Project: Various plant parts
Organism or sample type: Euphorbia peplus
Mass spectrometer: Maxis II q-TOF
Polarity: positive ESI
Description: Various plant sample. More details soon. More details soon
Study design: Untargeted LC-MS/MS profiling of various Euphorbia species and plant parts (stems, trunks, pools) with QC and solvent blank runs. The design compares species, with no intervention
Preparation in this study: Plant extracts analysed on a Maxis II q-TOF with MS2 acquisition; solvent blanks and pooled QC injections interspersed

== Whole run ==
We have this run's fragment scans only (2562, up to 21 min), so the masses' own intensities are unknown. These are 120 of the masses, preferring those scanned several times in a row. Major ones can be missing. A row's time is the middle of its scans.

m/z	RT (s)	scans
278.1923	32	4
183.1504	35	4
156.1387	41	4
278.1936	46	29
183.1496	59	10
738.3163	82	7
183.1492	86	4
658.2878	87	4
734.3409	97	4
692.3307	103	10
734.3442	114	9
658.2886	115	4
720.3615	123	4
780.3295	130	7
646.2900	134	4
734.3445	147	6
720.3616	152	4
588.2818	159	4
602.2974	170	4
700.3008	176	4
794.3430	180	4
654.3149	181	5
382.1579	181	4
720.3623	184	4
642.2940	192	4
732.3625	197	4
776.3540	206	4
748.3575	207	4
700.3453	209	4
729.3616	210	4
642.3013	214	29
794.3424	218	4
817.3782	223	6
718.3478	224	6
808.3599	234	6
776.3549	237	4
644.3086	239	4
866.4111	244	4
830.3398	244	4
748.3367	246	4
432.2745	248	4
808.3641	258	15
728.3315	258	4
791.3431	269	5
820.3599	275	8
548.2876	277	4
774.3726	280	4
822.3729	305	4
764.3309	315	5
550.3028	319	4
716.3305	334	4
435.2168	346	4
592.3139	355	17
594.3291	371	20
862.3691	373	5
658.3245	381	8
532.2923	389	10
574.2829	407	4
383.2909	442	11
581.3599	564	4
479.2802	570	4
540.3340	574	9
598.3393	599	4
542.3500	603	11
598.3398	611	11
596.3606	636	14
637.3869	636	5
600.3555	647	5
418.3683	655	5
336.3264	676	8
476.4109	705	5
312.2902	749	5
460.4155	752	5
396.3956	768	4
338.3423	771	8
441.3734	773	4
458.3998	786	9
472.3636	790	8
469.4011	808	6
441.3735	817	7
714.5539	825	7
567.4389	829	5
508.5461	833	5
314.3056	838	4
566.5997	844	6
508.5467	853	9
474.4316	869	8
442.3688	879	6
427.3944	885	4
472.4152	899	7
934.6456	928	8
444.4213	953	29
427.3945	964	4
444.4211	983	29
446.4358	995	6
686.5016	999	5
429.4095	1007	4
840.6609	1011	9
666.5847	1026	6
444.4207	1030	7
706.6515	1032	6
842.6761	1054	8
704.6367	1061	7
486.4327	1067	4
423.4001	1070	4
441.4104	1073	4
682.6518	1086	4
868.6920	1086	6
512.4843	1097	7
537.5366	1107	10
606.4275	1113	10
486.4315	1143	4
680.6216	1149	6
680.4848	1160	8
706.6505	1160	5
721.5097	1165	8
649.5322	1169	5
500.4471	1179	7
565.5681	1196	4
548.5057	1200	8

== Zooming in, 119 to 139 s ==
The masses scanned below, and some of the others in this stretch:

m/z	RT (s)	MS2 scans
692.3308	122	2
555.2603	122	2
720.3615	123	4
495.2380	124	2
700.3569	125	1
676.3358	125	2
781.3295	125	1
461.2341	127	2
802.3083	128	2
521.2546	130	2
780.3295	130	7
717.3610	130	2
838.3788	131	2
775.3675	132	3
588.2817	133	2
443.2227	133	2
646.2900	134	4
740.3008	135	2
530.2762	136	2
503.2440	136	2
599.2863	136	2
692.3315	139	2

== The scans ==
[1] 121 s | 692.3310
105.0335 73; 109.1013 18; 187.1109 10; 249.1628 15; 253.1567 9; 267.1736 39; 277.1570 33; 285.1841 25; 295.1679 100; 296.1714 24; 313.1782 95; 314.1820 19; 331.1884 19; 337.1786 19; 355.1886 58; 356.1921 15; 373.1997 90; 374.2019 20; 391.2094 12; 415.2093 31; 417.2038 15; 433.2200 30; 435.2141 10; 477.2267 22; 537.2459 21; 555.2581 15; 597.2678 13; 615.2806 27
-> Ion formula C35H50NO13+; adduct and structure open. Class: Prenol lipids.
Annotated peaks: m/z 105.0335 C7H5O+ | m/z 109.1013 C8H13+ | m/z 187.1109 C13H15O+ | m/z 249.1628 C19H21+ | m/z 253.1567 C18H21O+ | m/z 267.1736 C19H23O+ | m/z 277.1570 C20H21O+ | m/z 285.1841 C19H25O2+ | m/z 295.1679 C20H23O2+ | m/z 313.1782 C20H25O3+ | m/z 331.1884 C20H27O4+ | m/z 337.1786 C22H25O3+ | m/z 355.1886 C22H27O4+ | m/z 373.1997 C22H29O5+ | m/z 391.2094 C22H31O6+ | m/z 415.2093 C24H31O6+ | m/z 433.2200 C24H33O7+ | m/z 435.2141 C27H31O5+ | m/z 477.2267 C22H37O11+ | m/z 555.2581 C31H39O9+ (C4H11NO4 lost) | m/z 597.2678 C33H41O10+ | m/z 615.2806 C33H43O11+ (C2H7NO2 lost)

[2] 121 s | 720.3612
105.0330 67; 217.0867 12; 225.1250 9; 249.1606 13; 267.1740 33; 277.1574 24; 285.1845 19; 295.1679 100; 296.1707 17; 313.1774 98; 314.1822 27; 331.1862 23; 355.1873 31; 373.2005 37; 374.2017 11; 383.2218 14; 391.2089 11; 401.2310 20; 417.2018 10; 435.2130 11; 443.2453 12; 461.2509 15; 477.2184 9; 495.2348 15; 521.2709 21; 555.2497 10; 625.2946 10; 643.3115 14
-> C37H54NO13+; most likely C37H50O13 as [M+NH4]+. No structure assigned.
Possible structures for C37H50O13 [M+NH4]+ (probability): CCC(C)C(=O)CC12C(OC(C)=O)C(OC(C)=O)CC(C)(O)C13OC(C)(C)C(C(OC(=O)C(C)C)C2OC(=O)c1ccccc1)C3OC(C)=O (0.10) | none of these (0.90)
Annotated peaks: m/z 105.0330 C7H5O+ | m/z 217.0867 C13H13O3+ | m/z 225.1250 C16H17O+ | m/z 249.1606 C19H21+ | m/z 267.1740 C19H23O+ | m/z 277.1574 C20H21O+ | m/z 285.1845 C19H25O2+ | m/z 295.1679 C20H23O2+ | m/z 313.1774 C20H25O3+ | m/z 331.1862 C20H27O4+ | m/z 355.1873 C22H27O4+ | m/z 373.2005 C22H29O5+ | m/z 401.2310 C24H33O5+ | m/z 435.2130 C27H31O5+ | m/z 461.2509 C26H37O7+ | m/z 495.2348 C29H35O7+ | m/z 521.2709 C28H41O9+ (C9H13NO4 lost) | m/z 625.2946 C35H45O10+ | m/z 643.3115 C35H47O11+ (C2H7NO2 lost)

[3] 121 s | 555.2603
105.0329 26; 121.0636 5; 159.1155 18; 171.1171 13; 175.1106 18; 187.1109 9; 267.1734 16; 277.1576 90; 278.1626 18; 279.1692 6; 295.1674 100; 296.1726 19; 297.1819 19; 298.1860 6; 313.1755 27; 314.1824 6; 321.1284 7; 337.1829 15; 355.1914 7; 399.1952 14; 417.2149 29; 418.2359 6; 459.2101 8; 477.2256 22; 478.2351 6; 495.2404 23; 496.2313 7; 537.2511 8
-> C31H39O9+; most likely C31H38O9 as [M+H]+. No structure assigned.
Annotated peaks: m/z 105.0329 C7H5O+ | m/z 121.0636 C8H9O+ | m/z 159.1155 C12H15+ | m/z 171.1171 C13H15+ | m/z 175.1106 C12H15O+ | m/z 187.1109 C13H15O+ | m/z 267.1734 C19H23O+ | m/z 277.1576 C20H21O+ | m/z 295.1674 C20H23O2+ | m/z 297.1819 C20H25O2+ | m/z 313.1755 C20H25O3+ | m/z 337.1829 C15H29O8+ | m/z 417.2149 C20H33O9+ (C11H6 lost) | m/z 459.2101 C29H31O5+ | m/z 477.2256 C29H33O6+ (C2H6O3 lost) | m/z 495.2404 C29H35O7+ (C2H4O2 lost) | m/z 537.2511 C31H37O8+ (H2O lost)

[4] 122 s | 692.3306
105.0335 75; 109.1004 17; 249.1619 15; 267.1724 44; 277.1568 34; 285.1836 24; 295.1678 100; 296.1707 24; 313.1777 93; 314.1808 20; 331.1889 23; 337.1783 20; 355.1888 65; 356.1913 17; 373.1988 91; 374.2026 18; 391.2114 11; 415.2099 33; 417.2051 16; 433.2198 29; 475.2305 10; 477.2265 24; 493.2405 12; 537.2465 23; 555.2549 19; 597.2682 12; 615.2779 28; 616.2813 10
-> C35H50NO13+; most likely C35H46O13 as [M+NH4]+. No structure assigned.
Annotated peaks: m/z 105.0335 C7H5O+ | m/z 109.1004 C8H13+ | m/z 249.1619 C19H21+ | m/z 267.1724 C19H23O+ | m/z 277.1568 C20H21O+ | m/z 285.1836 C19H25O2+ | m/z 295.1678 C20H23O2+ | m/z 313.1777 C20H25O3+ | m/z 331.1889 C20H27O4+ | m/z 337.1783 C22H25O3+ | m/z 355.1888 C22H27O4+ | m/z 373.1988 C22H29O5+ | m/z 391.2114 C22H31O6+ | m/z 415.2099 C24H31O6+ | m/z 433.2198 C24H33O7+ | m/z 475.2305 C26H35O8+ | m/z 477.2265 C22H37O11+ | m/z 493.2405 C26H37O9+ (C9H13NO4 lost) | m/z 537.2465 C24H41O13+ (C11H9N lost) | m/z 555.2549 C31H39O9+ (C4H11NO4 lost) | m/z 597.2682 C33H41O10+ | m/z 615.2779 C33H43O11+ (C2H7NO2 lost)

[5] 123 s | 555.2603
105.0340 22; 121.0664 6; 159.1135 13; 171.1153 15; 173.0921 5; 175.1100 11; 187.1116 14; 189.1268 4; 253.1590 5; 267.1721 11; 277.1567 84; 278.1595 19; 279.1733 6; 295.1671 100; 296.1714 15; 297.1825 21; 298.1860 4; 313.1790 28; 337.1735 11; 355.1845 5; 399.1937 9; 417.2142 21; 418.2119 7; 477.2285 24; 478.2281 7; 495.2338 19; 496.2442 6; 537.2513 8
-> C31H39O9+; most likely C31H38O9 as [M+H]+. No structure assigned.
Annotated peaks: m/z 105.0340 C7H5O+ | m/z 171.1153 C13H15+ | m/z 175.1100 C12H15O+ | m/z 187.1116 C13H15O+ | m/z 189.1268 C13H17O+ | m/z 253.1590 C18H21O+ | m/z 267.1721 C19H23O+ | m/z 277.1567 C20H21O+ | m/z 279.1733 C20H23O+ | m/z 295.1671 C20H23O2+ | m/z 297.1825 C20H25O2+ | m/z 313.1790 C20H25O3+ | m/z 417.2142 C20H33O9+ (C11H6 lost) | m/z 477.2285 C29H33O6+ (C2H6O3 lost) | m/z 495.2338 C29H35O7+ (C2H4O2 lost) | m/z 537.2513 C31H37O8+ (H2O lost)

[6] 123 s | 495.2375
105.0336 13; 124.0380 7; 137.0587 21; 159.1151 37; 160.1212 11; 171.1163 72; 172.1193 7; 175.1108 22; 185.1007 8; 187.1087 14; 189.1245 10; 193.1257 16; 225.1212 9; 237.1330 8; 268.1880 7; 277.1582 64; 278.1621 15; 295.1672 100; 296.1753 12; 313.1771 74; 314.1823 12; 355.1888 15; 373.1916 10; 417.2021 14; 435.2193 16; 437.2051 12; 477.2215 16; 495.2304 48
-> Tentative composition C29H35O7+.
Annotated peaks: m/z 105.0336 C7H5O+ | m/z 137.0587 C8H9O2+ | m/z 159.1151 C12H15+ | m/z 171.1163 C13H15+ | m/z 175.1108 C12H15O+ | m/z 237.1330 C10H21O6+ | m/z 277.1582 C20H21O+ | m/z 295.1672 C20H23O2+ | m/z 313.1771 C20H25O3+ (C9H10O4 lost) | m/z 355.1888 C22H27O4+ (C7H8O3 lost) | m/z 417.2021 C27H29O4+ (C2H6O3 lost) | m/z 435.2193 C27H31O5+ (C2H4O2 lost) | m/z 477.2215 C29H33O6+ (H2O lost) | m/z 495.2304 precursor

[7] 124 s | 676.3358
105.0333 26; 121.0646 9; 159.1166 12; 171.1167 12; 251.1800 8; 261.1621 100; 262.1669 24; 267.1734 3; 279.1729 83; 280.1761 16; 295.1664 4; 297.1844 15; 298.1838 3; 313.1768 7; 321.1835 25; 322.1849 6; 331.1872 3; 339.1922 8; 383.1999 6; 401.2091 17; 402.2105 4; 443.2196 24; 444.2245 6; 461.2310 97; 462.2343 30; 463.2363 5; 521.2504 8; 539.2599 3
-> C35H50NO12+; most likely C35H46O12 as [M+NH4]+. No structure assigned.
Annotated peaks: m/z 105.0333 C7H5O+ | m/z 121.0646 C8H9O+ | m/z 159.1166 C12H15+ | m/z 171.1167 C13H15+ | m/z 251.1800 C19H23+ | m/z 261.1621 C20H21+ | m/z 279.1729 C20H23O+ | m/z 295.1664 C20H23O2+ | m/z 297.1844 C20H25O2+ | m/z 313.1768 C20H25O3+ | m/z 321.1835 C22H25O2+ | m/z 339.1922 C22H27O3+

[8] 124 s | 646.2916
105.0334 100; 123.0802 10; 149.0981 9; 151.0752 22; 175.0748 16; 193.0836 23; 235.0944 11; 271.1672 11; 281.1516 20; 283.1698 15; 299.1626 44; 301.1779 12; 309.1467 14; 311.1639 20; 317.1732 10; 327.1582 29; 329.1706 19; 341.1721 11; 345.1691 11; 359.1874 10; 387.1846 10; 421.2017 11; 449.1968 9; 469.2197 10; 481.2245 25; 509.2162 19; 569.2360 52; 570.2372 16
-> C33H44NO12+; most likely C33H40O12 as [M+NH4]+. No structure assigned.
Annotated peaks: m/z 105.0334 C7H5O+ | m/z 123.0802 C8H11O+ | m/z 151.0752 C9H11O2+ | m/z 175.0748 C11H11O2+ | m/z 193.0836 C11H13O3+ | m/z 235.0944 C13H15O4+ | m/z 271.1672 C18H23O2+ | m/z 281.1516 C19H21O2+ | m/z 283.1698 C19H23O2+ | m/z 299.1626 C19H23O3+ | m/z 301.1779 C19H25O3+ | m/z 309.1467 C20H21O3+ | m/z 311.1639 C20H23O3+ | m/z 317.1732 C19H25O4+ | m/z 327.1582 C20H23O4+ | m/z 329.1706 C20H25O4+ | m/z 341.1721 C21H25O4+ | m/z 345.1691 C20H25O5+ | m/z 387.1846 C15H31O11+ | m/z 469.2197 C27H33O7+ (C6H11NO5 lost) | m/z 509.2162 C29H33O8+ (C4H11NO4 lost) | m/z 569.2360 C31H37O10+ (C2H7NO2 lost)

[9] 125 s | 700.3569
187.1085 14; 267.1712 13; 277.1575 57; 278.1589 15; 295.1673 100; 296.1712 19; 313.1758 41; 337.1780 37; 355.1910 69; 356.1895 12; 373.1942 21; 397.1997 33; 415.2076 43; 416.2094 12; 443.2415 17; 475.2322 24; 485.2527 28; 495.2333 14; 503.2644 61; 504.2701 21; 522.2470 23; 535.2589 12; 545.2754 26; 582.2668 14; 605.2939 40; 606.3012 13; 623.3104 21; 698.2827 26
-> Tentative composition C34H54NO14+.
Annotated peaks: m/z 267.1712 C19H23O+ | m/z 277.1575 C20H21O+ | m/z 295.1673 C20H23O2+ | m/z 313.1758 C20H25O3+ | m/z 337.1780 C22H25O3+ | m/z 356.1895 C14H30NO9+ | m/z 373.1942 C29H25+ | m/z 415.2076 C24H31O6+ | m/z 443.2415 C26H35O6+ | m/z 485.2527 C21H41O12+ | m/z 545.2754 C23H45O14+ (C11H9N lost) | m/z 582.2668 C32H40NO9+ | m/z 605.2939 C32H45O11+ | m/z 623.3104 C32H47O12+ (C2H7NO2 lost)

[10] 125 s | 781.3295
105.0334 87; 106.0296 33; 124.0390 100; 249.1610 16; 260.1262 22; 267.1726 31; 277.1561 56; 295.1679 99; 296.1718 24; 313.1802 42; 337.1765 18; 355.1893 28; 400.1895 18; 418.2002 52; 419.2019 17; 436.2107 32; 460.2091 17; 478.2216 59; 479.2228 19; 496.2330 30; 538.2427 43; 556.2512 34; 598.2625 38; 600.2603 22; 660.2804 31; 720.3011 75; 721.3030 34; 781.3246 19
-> C41H50NO14+; most likely C41H49NO14 as [M+H]+. No structure assigned. The selected precursor is its M+1 isotope peak.

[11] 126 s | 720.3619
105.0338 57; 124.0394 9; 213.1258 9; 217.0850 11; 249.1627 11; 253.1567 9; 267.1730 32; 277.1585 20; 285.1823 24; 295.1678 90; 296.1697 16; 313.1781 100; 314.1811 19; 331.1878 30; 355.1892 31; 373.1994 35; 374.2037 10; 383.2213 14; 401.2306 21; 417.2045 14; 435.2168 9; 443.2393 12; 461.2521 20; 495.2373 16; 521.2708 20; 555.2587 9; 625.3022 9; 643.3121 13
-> C37H54NO13+; most likely C37H50O13 as [M+NH4]+. No structure assigned.
Possible structures for C37H50O13 [M+NH4]+ (probability): CCC(C)C(=O)CC12C(OC(C)=O)C(OC(C)=O)CC(C)(O)C13OC(C)(C)C(C(OC(=O)C(C)C)C2OC(=O)c1ccccc1)C3OC(C)=O (0.10) | none of these (0.90)
Annotated peaks: m/z 105.0338 C7H5O+ | m/z 213.1258 C15H17O+ | m/z 217.0850 C13H13O3+ | m/z 249.1627 C19H21+ | m/z 253.1567 C18H21O+ | m/z 267.1730 C19H23O+ | m/z 277.1585 C20H21O+ | m/z 285.1823 C19H25O2+ | m/z 295.1678 C20H23O2+ | m/z 313.1781 C20H25O3+ | m/z 331.1878 C20H27O4+ | m/z 355.1892 C22H27O4+ | m/z 373.1994 C22H29O5+ | m/z 383.2213 C24H31O4+ | m/z 401.2306 C24H33O5+ | m/z 443.2393 C26H35O6+ | m/z 461.2521 C26H37O7+ | m/z 521.2708 C28H41O9+ (C9H13NO4 lost) | m/z 555.2587 C31H39O9+ (C6H15NO4 lost) | m/z 625.3022 C35H45O10+ | m/z 643.3121 C35H47O11+ (C2H7NO2 lost)

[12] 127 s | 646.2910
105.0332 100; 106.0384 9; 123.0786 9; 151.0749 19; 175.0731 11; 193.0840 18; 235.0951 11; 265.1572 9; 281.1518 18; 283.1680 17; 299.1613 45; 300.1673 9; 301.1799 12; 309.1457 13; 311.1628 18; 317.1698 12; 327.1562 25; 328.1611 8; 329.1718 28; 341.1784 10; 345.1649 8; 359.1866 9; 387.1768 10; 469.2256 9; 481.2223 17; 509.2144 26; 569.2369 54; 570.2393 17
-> C33H44NO12+; most likely C33H40O12 as [M+NH4]+. No structure assigned.
Annotated peaks: m/z 105.0332 C7H5O+ | m/z 123.0786 C8H11O+ | m/z 151.0749 C9H11O2+ | m/z 175.0731 C11H11O2+ | m/z 193.0840 C11H13O3+ | m/z 235.0951 C13H15O4+ | m/z 265.1572 C19H21O+ | m/z 281.1518 C19H21O2+ | m/z 283.1680 C19H23O2+ | m/z 299.1613 C19H23O3+ | m/z 301.1799 C19H25O3+ | m/z 309.1457 C20H21O3+ | m/z 311.1628 C20H23O3+ | m/z 327.1562 C20H23O4+ | m/z 329.1718 C20H25O4+ | m/z 341.1784 C14H29O9+ | m/z 387.1768 C22H27O6+ | m/z 509.2144 C29H33O8+ (C4H11NO4 lost) | m/z 569.2369 C31H37O10+ (C2H7NO2 lost)

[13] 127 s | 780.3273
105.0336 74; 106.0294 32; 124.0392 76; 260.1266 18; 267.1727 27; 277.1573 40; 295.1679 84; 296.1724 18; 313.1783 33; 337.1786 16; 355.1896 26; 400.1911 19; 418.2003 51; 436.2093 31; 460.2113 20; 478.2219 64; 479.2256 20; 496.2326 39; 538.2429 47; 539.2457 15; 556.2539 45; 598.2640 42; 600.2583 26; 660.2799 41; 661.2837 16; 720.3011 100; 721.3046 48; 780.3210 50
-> C41H50NO14+; most likely C41H49NO14 as [M+H]+. No structure assigned.
Annotated peaks: m/z 105.0336 C7H5O+ | m/z 106.0294 C6H4NO+ | m/z 124.0392 C6H6NO2+ | m/z 260.1266 C15H18NO3+ | m/z 267.1727 C19H23O+ | m/z 277.1573 C20H21O+ | m/z 295.1679 C20H23O2+ | m/z 313.1783 C20H25O3+ | m/z 337.1786 C22H25O3+ | m/z 355.1896 C22H27O4+ | m/z 418.2003 C26H28NO4+ | m/z 436.2093 C26H30NO5+ | m/z 600.2583 C35H38NO8+ (C6H12O6 lost) | m/z 660.2799 C37H42NO10+ (C4H8O4 lost) | m/z 720.3011 C39H46NO12+ (C2H4O2 lost) | m/z 780.3210 precursor

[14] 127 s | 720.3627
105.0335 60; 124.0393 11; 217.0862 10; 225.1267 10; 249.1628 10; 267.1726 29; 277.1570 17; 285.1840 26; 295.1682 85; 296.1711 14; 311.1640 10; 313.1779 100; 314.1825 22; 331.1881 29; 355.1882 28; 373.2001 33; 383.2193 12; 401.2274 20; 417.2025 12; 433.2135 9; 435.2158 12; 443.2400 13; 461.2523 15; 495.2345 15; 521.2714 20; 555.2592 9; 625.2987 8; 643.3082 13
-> C37H54NO13+; most likely C37H50O13 as [M+NH4]+. No structure assigned.
Possible structures for C37H50O13 [M+NH4]+ (probability): CCC(C)C(=O)CC12C(OC(C)=O)C(OC(C)=O)CC(C)(O)C13OC(C)(C)C(C(OC(=O)C(C)C)C2OC(=O)c1ccccc1)C3OC(C)=O (0.10) | none of these (0.90)
Annotated peaks: m/z 105.0335 C7H5O+ | m/z 217.0862 C13H13O3+ | m/z 225.1267 C16H17O+ | m/z 249.1628 C19H21+ | m/z 267.1726 C19H23O+ | m/z 277.1570 C20H21O+ | m/z 285.1840 C19H25O2+ | m/z 295.1682 C20H23O2+ | m/z 311.1640 C20H23O3+ | m/z 313.1779 C20H25O3+ | m/z 331.1881 C20H27O4+ | m/z 355.1882 C22H27O4+ | m/z 373.2001 C22H29O5+ | m/z 383.2193 C24H31O4+ | m/z 401.2274 C24H33O5+ | m/z 435.2158 C27H31O5+ | m/z 443.2400 C26H35O6+ | m/z 495.2345 C29H35O7+ | m/z 521.2714 C28H41O9+ (C9H13NO4 lost) | m/z 555.2592 C31H39O9+ (C6H15NO4 lost) | m/z 625.2987 C35H45O10+ | m/z 643.3082 C35H47O11+ (C2H7NO2 lost)

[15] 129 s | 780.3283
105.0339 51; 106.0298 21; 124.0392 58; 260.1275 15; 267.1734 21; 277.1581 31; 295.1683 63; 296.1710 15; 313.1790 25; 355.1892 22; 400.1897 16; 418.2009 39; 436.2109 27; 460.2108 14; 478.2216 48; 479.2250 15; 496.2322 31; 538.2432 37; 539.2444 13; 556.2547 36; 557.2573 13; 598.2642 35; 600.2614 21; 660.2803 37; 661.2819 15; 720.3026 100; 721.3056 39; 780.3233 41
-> C41H50NO14+; most likely C41H49NO14 as [M+H]+. No structure assigned.
Annotated peaks: m/z 105.0339 C7H5O+ | m/z 106.0298 C6H4NO+ | m/z 124.0392 C6H6NO2+ | m/z 260.1275 C15H18NO3+ | m/z 267.1734 C19H23O+ | m/z 277.1581 C20H21O+ | m/z 295.1683 C20H23O2+ | m/z 313.1790 C20H25O3+ | m/z 355.1892 C22H27O4+ | m/z 400.1897 C26H26NO3+ | m/z 436.2109 C26H30NO5+ | m/z 460.2108 C28H30NO5+ | m/z 598.2642 C32H40NO10+ (C9H10O4 lost) | m/z 660.2803 C37H42NO10+ (C4H8O4 lost) | m/z 720.3026 C39H46NO12+ (C2H4O2 lost) | m/z 780.3233 precursor

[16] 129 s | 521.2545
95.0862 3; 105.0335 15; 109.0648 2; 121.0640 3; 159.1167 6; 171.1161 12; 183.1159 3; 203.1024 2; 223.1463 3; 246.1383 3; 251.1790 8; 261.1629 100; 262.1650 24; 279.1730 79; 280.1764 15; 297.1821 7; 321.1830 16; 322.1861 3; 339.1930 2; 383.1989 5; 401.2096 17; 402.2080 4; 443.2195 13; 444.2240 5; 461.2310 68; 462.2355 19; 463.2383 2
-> Tentative composition C31H37O7+.
Annotated peaks: m/z 105.0335 C7H5O+ | m/z 159.1167 C12H15+ | m/z 171.1161 C13H15+ | m/z 251.1790 C19H23+ | m/z 261.1629 C20H21+ | m/z 279.1730 C20H23O+ | m/z 297.1821 C20H25O2+ | m/z 321.1830 C22H25O2+ | m/z 383.1989 C27H27O2+ (C4H10O5 lost) | m/z 401.2096 C27H29O3+ (C4H8O4 lost) | m/z 443.2195 C29H31O4+ (C2H6O3 lost) | m/z 461.2310 C29H33O5+ (C2H4O2 lost)

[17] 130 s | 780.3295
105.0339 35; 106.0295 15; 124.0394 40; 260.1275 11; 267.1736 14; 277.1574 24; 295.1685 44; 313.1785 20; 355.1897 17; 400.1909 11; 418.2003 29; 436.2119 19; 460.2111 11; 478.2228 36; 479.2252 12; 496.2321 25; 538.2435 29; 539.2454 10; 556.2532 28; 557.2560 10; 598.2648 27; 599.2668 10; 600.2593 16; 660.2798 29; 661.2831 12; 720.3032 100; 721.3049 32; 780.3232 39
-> C41H50NO14+; most likely C41H49NO14 as [M+H]+. No structure assigned.
Annotated peaks: m/z 105.0339 C7H5O+ | m/z 106.0295 C6H4NO+ | m/z 124.0394 C6H6NO2+ | m/z 260.1275 C15H18NO3+ | m/z 267.1736 C19H23O+ | m/z 277.1574 C20H21O+ | m/z 295.1685 C20H23O2+ | m/z 313.1785 C20H25O3+ | m/z 355.1897 C22H27O4+ | m/z 418.2003 C26H28NO4+ | m/z 598.2648 C32H40NO10+ (C9H10O4 lost) | m/z 600.2593 C35H38NO8+ (C6H12O6 lost) | m/z 660.2798 C37H42NO10+ (C4H8O4 lost) | m/z 720.3032 C39H46NO12+ (C2H4O2 lost) | m/z 780.3232 precursor

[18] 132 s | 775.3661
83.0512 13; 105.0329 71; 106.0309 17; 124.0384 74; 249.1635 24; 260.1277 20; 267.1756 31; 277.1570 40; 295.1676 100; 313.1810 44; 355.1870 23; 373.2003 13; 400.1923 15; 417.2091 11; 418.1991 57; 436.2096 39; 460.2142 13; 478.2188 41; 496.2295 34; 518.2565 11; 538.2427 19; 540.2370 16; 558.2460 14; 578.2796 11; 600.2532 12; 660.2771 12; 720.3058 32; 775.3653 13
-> Tentative composition C39H55N2O14+. This ion alone may not settle the call.
Annotated peaks: m/z 105.0329 C7H5O+ | m/z 124.0384 C6H6NO2+ | m/z 249.1635 C19H21+ | m/z 260.1277 C15H18NO3+ | m/z 267.1756 C19H23O+ | m/z 373.2003 C22H29O5+ | m/z 418.1991 C26H28NO4+ | m/z 436.2096 C26H30NO5+ | m/z 478.2188 C28H32NO6+ | m/z 496.2295 C28H34NO7+ | m/z 540.2370 C26H38NO11+ | m/z 660.2771 C37H42NO10+ | m/z 775.3653 precursor

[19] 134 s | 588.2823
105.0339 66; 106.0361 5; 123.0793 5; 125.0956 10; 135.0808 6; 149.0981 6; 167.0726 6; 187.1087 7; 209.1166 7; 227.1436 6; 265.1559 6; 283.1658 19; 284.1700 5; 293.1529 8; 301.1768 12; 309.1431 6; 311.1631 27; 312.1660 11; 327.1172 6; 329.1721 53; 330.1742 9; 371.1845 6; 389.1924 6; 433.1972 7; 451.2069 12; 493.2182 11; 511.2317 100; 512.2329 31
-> C31H42NO10+; most likely C31H38O10 as [M+NH4]+. No structure assigned.
Annotated peaks: m/z 105.0339 C7H5O+ | m/z 123.0793 C8H11O+ | m/z 125.0956 C8H13O+ | m/z 135.0808 C9H11O+ | m/z 209.1166 C12H17O3+ | m/z 227.1436 C16H19O+ | m/z 265.1559 C19H21O+ | m/z 283.1658 C19H23O2+ | m/z 293.1529 C20H21O2+ | m/z 301.1768 C19H25O3+ | m/z 311.1631 C20H23O3+ | m/z 329.1721 C20H25O4+ | m/z 371.1845 C22H27O5+ | m/z 389.1924 C22H29O6+ (C9H13NO4 lost) | m/z 451.2069 C27H31O6+ (C4H11NO4 lost) | m/z 493.2182 C29H33O7+ | m/z 511.2317 C29H35O8+ (C2H7NO2 lost)

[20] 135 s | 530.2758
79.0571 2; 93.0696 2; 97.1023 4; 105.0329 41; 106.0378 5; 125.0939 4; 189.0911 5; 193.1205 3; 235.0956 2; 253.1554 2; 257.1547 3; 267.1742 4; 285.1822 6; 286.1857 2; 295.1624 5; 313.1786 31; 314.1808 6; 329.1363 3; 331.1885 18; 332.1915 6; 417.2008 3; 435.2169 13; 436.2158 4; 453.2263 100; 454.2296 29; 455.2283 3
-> C29H40NO8+; most likely C29H36O8 as [M+NH4]+. No structure assigned.
Annotated peaks: m/z 105.0329 C7H5O+ | m/z 125.0939 C8H13O+ | m/z 189.0911 C12H13O2+ | m/z 267.1742 C19H23O+ | m/z 285.1822 C19H25O2+ | m/z 313.1786 C20H25O3+ | m/z 331.1885 C20H27O4+ (C9H13NO4 lost) | m/z 435.2169 C27H31O5+ | m/z 453.2263 C27H33O6+ (C2H7NO2 lost)

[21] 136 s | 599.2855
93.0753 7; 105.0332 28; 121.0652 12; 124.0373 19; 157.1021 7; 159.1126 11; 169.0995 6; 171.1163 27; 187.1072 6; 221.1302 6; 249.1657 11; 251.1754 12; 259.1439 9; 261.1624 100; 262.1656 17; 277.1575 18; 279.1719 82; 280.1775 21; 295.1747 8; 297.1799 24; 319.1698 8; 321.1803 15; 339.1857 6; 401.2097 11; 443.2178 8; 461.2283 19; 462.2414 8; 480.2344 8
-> C33H43O10+; most likely C33H42O10 as [M+H]+. No structure assigned.
Annotated peaks: m/z 105.0332 C7H5O+ | m/z 121.0652 C8H9O+ | m/z 157.1021 C12H13+ | m/z 169.0995 C13H13+ | m/z 171.1163 C13H15+ | m/z 221.1302 C17H17+ | m/z 249.1657 C19H21+ | m/z 261.1624 C20H21+ | m/z 277.1575 C20H21O+ | m/z 279.1719 C20H23O+ | m/z 295.1747 C13H27O7+ | m/z 319.1698 C22H23O2+ | m/z 321.1803 C22H25O2+ | m/z 401.2097 C27H29O3+ (C6H14O7 lost) | m/z 461.2283 C29H33O5+ (C4H10O5 lost)

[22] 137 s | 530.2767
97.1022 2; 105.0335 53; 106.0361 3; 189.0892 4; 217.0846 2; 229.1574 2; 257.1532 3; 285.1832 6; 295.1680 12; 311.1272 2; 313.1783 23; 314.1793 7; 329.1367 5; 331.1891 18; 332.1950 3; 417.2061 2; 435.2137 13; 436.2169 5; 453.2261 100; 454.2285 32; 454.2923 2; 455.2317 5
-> C29H40NO8+; most likely C29H36O8 as [M+NH4]+. No structure assigned.
Annotated peaks: m/z 105.0335 C7H5O+ | m/z 285.1832 C19H25O2+ | m/z 295.1680 C20H23O2+ | m/z 313.1783 C20H25O3+ | m/z 329.1367 C19H21O5+ | m/z 331.1891 C20H27O4+ (C9H13NO4 lost) | m/z 435.2137 C27H31O5+ | m/z 453.2261 C27H33O6+ (C2H7NO2 lost)

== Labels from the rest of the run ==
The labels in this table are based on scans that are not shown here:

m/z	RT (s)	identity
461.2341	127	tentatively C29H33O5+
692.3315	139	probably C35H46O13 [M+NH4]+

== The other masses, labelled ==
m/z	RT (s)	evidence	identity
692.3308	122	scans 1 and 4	probably C35H46O13 [M+NH4]+
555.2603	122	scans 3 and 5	probably C31H38O9 [M+H]+
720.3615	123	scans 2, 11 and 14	probably C37H50O13 [M+NH4]+
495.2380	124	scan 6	tentatively C29H35O7+
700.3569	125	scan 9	tentatively C34H54NO14+
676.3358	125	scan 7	probably C35H46O12 [M+NH4]+
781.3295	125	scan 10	perhaps an isotope peak of C41H50NO14+
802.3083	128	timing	probably [M+Na]+ of the molecule that gives 780.3295 (C41H49NO14)
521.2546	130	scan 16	tentatively C31H37O7+
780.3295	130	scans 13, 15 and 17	probably C41H49NO14 [M+H]+
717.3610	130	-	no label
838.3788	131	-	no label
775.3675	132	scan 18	tentatively C39H55N2O14+
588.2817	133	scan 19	probably C31H38O10 [M+NH4]+
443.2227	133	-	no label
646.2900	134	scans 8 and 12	probably C33H40O12 [M+NH4]+
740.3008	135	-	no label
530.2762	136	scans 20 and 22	probably C29H36O8 [M+NH4]+
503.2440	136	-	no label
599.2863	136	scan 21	probably C33H42O10 [M+H]+

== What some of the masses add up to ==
- At 130 s, 2 masses probably come from one molecule, C41H49NO14: 780.3295 [M+H]+ and 802.3083 [M+Na]+.